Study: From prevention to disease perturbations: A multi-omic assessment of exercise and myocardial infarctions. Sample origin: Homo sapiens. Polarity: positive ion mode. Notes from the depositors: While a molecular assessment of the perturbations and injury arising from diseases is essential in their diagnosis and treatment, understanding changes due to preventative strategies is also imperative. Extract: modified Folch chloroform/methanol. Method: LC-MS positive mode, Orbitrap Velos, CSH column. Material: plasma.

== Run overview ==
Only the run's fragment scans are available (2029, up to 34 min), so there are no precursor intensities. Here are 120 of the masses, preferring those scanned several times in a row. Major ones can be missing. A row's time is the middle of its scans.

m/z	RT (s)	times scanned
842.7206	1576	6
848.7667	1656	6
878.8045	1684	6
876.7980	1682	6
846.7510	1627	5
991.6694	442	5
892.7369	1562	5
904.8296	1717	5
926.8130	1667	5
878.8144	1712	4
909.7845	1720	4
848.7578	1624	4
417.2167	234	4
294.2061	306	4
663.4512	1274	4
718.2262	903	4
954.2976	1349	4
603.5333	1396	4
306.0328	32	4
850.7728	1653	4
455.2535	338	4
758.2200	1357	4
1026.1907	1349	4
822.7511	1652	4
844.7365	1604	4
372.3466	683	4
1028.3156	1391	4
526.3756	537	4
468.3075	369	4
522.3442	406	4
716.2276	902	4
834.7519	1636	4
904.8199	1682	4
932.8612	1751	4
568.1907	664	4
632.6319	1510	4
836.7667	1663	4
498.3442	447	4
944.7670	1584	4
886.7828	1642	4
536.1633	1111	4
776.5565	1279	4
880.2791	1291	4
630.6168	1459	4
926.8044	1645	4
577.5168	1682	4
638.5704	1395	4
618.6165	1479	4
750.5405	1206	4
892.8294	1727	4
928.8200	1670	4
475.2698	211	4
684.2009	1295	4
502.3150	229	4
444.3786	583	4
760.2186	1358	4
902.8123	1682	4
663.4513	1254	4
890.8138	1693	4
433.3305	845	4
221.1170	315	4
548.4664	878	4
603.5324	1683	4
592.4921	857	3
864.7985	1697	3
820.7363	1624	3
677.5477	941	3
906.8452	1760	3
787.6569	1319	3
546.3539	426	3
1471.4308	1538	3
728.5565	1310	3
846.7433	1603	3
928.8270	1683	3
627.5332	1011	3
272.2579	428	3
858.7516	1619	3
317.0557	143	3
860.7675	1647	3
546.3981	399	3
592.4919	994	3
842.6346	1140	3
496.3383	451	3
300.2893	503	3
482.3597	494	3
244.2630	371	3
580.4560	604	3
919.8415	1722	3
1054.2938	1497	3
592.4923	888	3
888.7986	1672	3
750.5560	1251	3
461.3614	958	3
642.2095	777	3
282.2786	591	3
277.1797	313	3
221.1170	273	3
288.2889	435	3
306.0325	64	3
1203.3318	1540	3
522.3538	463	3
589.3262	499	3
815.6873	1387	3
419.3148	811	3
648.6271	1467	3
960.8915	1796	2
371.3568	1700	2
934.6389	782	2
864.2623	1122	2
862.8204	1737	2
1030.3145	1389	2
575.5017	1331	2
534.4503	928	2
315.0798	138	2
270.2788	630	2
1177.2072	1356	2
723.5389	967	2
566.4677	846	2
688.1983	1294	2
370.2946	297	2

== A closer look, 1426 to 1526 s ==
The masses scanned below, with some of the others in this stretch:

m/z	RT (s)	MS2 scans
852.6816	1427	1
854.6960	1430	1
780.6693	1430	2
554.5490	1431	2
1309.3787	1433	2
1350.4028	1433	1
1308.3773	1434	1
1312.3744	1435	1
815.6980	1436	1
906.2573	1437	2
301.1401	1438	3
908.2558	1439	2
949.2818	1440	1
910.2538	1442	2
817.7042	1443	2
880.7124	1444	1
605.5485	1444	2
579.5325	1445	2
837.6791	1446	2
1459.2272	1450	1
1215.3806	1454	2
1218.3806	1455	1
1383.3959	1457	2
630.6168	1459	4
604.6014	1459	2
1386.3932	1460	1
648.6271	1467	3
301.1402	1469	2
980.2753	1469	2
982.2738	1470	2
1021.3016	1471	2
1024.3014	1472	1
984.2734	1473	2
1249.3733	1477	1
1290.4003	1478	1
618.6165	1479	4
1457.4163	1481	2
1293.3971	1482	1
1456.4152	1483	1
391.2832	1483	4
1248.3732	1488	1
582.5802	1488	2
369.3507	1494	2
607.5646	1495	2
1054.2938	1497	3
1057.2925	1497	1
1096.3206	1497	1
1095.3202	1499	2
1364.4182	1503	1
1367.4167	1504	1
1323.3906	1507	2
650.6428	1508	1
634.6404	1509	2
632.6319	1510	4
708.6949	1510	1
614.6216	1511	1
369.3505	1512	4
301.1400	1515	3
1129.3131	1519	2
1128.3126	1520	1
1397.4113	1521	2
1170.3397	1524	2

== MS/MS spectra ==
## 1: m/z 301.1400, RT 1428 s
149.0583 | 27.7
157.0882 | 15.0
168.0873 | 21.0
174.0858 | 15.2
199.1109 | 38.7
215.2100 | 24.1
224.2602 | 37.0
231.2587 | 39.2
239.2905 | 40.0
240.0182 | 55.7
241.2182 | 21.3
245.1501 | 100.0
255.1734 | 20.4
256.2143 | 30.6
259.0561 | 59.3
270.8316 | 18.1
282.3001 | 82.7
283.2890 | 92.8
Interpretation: Ion formula probably C16H22NaO4+. A better scan would help confirm this.

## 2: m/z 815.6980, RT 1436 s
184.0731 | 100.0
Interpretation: Fragments are those of a sphingomyelin. Mass fits SM 42:1;O2, C47H95N2O6P, as [M+H]+.
Peaks: 184.0731 C5H15NO4P+

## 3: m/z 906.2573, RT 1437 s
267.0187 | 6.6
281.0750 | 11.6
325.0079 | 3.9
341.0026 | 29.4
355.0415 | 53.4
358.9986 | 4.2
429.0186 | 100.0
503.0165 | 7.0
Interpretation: Likely siloxane background ion. A better scan would help confirm this.

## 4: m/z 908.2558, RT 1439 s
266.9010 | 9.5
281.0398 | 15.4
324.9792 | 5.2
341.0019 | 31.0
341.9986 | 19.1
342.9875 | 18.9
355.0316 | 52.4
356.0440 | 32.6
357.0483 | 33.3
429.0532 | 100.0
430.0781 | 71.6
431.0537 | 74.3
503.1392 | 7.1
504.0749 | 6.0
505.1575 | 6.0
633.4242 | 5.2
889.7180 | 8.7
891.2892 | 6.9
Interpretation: Likely siloxane background ion. A better scan would help confirm this.

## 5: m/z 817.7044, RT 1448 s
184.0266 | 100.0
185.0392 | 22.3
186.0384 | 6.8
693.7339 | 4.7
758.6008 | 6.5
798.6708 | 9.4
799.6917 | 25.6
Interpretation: Ion formula probably C47H96N2O6P+. What was isolated is the M+2 isotope of that ion.

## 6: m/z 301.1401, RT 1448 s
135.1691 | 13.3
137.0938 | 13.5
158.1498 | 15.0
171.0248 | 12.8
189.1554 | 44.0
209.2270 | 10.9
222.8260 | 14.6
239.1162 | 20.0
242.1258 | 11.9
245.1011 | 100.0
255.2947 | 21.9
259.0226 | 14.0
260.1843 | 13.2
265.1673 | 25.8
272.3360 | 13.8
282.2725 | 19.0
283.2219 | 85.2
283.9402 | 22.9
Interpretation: Ion formula probably C16H22NaO4+. A better scan would help confirm this.

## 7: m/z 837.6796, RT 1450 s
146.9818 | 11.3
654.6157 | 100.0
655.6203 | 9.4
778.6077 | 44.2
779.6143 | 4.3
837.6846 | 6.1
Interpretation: Probably SM 42:1;O2, C47H95N2O6P, as [M+Na]+.
Peaks: 146.9818 C2H5NaO4P+; 778.6077 C44H86NNaO6P+; 837.6846 C47H95N2NaO6P+ (precursor)

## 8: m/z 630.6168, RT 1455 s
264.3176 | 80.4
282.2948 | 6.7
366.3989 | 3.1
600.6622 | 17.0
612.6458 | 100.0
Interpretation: Likely inorganic or metal-containing ion.

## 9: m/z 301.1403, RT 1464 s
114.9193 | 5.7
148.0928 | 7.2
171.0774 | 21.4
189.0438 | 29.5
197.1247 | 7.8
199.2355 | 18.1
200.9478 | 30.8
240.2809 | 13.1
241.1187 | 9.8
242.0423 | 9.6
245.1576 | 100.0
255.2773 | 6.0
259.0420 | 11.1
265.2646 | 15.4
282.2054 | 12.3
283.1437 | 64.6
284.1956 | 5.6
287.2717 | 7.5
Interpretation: Ion formula probably C16H22NaO4+. A better scan would help confirm this.

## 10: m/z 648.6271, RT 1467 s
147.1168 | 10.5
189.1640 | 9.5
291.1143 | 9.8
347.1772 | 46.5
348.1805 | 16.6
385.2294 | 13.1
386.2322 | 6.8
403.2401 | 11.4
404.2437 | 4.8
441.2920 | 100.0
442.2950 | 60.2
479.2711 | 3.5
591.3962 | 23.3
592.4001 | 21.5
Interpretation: Ion formula C42H82NO3+; adduct and structure open. A better scan would help confirm this.

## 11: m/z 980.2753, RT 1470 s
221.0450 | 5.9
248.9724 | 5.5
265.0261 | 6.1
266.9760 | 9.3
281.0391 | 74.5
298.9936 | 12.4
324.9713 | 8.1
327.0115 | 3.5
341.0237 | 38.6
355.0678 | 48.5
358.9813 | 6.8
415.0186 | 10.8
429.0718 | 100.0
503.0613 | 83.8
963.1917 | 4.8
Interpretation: Likely siloxane background ion. A better scan would help confirm this.

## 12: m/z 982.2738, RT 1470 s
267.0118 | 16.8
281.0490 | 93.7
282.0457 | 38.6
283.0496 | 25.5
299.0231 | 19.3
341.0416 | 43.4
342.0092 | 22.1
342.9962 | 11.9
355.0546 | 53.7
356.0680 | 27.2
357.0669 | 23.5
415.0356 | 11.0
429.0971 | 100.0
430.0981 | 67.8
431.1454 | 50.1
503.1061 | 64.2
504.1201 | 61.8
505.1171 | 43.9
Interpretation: Likely siloxane background ion. A better scan would help confirm this.

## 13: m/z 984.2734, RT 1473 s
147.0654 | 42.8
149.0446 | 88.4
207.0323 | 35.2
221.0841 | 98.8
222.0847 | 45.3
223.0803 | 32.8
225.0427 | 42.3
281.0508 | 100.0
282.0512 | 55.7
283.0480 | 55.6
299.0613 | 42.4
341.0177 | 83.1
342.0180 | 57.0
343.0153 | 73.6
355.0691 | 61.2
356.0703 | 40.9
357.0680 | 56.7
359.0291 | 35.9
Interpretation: Low-mass fragments fit 149.0446 C5H9O5+, 147.0654 C6H11O4+.

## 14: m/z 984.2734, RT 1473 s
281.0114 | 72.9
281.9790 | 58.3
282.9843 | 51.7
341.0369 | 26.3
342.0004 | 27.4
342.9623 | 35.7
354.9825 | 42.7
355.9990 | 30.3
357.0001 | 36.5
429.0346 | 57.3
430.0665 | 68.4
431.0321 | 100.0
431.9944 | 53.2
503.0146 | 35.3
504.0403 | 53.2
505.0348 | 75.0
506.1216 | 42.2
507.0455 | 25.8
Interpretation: Likely siloxane background ion. A better scan would help confirm this.

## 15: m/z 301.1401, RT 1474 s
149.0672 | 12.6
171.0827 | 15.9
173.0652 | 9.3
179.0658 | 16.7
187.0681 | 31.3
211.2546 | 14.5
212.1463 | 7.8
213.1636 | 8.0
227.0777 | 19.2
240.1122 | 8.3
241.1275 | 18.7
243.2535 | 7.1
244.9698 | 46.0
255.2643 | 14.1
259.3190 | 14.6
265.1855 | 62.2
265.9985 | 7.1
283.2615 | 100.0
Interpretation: Ion formula probably C16H22NaO4+. A better scan would help confirm this.

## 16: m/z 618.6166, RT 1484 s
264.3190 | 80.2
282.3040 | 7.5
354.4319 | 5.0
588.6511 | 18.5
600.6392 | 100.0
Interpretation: Ion formula probably C41H80NO2+. A better scan would help confirm this. Much of the strong signal is not assigned to this ion.

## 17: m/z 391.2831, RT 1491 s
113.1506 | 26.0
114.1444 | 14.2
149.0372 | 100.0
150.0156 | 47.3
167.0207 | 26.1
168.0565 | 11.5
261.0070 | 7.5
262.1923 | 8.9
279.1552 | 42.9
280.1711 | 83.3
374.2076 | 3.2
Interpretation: Ion formula probably C24H39O4+. Much of the strong signal is not assigned to this ion.

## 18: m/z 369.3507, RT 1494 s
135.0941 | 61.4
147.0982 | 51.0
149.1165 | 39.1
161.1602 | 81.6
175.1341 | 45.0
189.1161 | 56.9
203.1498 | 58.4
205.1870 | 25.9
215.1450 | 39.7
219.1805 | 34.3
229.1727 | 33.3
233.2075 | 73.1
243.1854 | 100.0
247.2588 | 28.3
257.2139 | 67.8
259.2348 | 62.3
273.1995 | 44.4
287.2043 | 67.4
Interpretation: Ion formula C27H45+; adduct and structure open. A better scan would help confirm this. Much of the strong signal is not assigned to this ion.

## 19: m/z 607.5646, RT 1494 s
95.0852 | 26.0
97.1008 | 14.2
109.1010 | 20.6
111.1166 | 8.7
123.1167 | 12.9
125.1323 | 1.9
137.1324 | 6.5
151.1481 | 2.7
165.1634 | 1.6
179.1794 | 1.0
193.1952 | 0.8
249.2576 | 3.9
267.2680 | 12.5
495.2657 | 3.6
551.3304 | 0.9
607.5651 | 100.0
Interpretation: Ion formula C39H75O4+; adduct and structure open.
Peaks: 95.0852 C7H11+; 97.1008 C7H13+; 109.1010 C8H13+; 111.1166 C8H15+; 123.1167 C9H15+; 125.1323 C9H17+; 137.1324 C10H17+; 151.1481 C11H19+; 165.1634 C12H21+; 179.1794 C13H23+; 249.2576 C18H33+; 267.2680 C18H35O+; 607.5651 C39H75O4+ (precursor)

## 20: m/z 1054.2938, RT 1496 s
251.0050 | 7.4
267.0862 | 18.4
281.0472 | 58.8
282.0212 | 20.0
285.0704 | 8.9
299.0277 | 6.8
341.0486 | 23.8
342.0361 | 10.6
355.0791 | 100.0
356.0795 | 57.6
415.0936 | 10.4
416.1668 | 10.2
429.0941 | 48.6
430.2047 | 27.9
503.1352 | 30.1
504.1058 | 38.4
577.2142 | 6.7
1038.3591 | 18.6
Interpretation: Likely siloxane background ion. A better scan would help confirm this.

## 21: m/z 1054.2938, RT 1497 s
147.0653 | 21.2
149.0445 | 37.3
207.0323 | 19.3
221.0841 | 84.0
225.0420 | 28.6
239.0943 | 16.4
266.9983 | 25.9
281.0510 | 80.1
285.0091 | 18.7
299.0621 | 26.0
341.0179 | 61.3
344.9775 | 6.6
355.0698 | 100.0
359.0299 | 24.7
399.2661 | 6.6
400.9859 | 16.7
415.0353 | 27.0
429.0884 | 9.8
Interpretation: Low-mass fragments fit 149.0445 C5H9O5+, 147.0653 C6H11O4+.

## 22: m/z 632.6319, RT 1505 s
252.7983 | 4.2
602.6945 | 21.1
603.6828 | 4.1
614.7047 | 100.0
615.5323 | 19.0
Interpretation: Likely inorganic or metal-containing ion.

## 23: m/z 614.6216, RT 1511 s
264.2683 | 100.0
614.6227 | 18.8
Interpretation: A weak lead: Cer 42:1;O2, C42H83NO3, [M+H-2H2O]+.
Peaks: 264.2683 C18H34N+; 614.6227 C42H80NO+ (precursor)

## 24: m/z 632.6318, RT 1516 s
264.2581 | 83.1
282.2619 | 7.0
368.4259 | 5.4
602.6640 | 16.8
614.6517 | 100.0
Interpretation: Comes out with scan 23, and together they fit one molecule, C42H83NO3, as [M+H-2H2O]+ there and [M+H-H2O]+ here. That would make the ion C42H82NO2+.

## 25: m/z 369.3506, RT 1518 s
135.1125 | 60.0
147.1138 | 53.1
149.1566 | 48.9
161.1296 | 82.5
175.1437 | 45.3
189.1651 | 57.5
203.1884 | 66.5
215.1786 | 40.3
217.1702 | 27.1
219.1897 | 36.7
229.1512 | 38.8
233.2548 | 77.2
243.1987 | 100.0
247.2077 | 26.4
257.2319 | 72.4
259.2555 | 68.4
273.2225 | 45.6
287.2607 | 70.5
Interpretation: Ion formula probably C27H45+. A better scan would help confirm this. Much of the strong signal is not assigned to this ion.

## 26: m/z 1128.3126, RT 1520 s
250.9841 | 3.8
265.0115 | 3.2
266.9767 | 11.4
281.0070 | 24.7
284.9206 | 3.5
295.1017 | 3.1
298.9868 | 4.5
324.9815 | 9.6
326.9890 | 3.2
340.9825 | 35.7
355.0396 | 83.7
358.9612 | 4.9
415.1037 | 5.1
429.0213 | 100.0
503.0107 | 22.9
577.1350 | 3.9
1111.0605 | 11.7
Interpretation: Likely siloxane background ion. A better scan would help confirm this.

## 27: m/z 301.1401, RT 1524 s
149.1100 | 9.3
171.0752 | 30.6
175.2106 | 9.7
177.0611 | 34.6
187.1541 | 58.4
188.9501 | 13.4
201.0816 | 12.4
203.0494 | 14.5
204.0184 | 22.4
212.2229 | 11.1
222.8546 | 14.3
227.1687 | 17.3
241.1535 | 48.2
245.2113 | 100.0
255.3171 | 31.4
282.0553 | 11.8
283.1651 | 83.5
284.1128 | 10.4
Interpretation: Ion formula C16H22NaO4+; adduct and structure open. Another ion of the same compound would help confirm this.

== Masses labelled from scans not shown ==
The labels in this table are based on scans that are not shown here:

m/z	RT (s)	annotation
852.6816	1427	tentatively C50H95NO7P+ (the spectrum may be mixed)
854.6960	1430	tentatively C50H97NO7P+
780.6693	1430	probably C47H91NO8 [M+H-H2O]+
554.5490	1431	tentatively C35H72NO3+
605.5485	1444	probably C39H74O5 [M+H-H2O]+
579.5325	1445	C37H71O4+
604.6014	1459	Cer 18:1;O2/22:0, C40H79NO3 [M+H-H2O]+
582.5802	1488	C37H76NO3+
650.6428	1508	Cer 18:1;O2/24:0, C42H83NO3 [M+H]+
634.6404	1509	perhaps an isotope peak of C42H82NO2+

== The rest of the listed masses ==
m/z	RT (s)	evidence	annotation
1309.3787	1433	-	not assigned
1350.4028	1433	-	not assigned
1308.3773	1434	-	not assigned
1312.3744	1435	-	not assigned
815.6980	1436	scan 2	SM 42:1;O2, C47H95N2O6P [M+H]+
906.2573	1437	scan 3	probably a siloxane background ion
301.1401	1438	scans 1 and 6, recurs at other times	tentatively C16H22NaO4+ (perhaps background, or a peak's tail)
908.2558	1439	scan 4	probably a siloxane background ion
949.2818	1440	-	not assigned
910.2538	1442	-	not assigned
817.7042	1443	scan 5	perhaps an isotope peak of C47H96N2O6P+
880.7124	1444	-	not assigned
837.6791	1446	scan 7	likely SM 42:1;O2, C47H95N2O6P [M+Na]+
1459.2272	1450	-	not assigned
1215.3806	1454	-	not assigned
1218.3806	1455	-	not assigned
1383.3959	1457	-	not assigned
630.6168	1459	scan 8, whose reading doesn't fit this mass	not assigned
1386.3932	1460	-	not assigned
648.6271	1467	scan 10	probably C42H82NO3+
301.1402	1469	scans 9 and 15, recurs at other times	tentatively C16H22NaO4+ (perhaps background, or a peak's tail)
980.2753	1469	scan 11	probably a siloxane background ion
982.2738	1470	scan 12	probably a siloxane background ion
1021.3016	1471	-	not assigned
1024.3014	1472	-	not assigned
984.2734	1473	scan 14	probably a siloxane background ion
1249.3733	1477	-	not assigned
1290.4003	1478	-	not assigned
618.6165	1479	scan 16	tentatively C41H80NO2+ (the spectrum may be mixed)
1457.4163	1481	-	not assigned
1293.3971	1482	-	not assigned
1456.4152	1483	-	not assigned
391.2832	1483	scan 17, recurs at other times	tentatively C24H39O4+ (the spectrum may be mixed) (perhaps background, or a peak's tail)
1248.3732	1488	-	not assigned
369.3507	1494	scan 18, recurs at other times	probably C27H45+ (the spectrum may be mixed) (perhaps background, or a peak's tail)
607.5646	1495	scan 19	C39H75O4+
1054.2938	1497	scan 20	probably a siloxane background ion
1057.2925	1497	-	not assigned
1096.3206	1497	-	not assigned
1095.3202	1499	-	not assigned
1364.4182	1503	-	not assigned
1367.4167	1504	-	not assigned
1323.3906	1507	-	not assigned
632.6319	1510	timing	probably [M+H-H2O]+ of the molecule that gives 614.6216 (tentatively Cer 42:1;O2)
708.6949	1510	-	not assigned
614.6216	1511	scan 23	tentatively Cer 42:1;O2, C42H83NO3 [M+H-2H2O]+
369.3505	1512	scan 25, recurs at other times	tentatively C27H45+ (the spectrum may be mixed) (perhaps background, or a peak's tail)
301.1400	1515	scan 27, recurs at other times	probably C16H22NaO4+ (perhaps background, or a peak's tail)
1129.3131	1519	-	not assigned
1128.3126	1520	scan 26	probably a siloxane background ion
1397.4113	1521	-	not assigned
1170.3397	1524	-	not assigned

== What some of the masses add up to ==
- At 1511 s, 2 masses probably come from one molecule, tentatively Cer 42:1;O2 (C42H83NO3): 614.6216 [M+H-2H2O]+ and 632.6319 [M+H-H2O]+.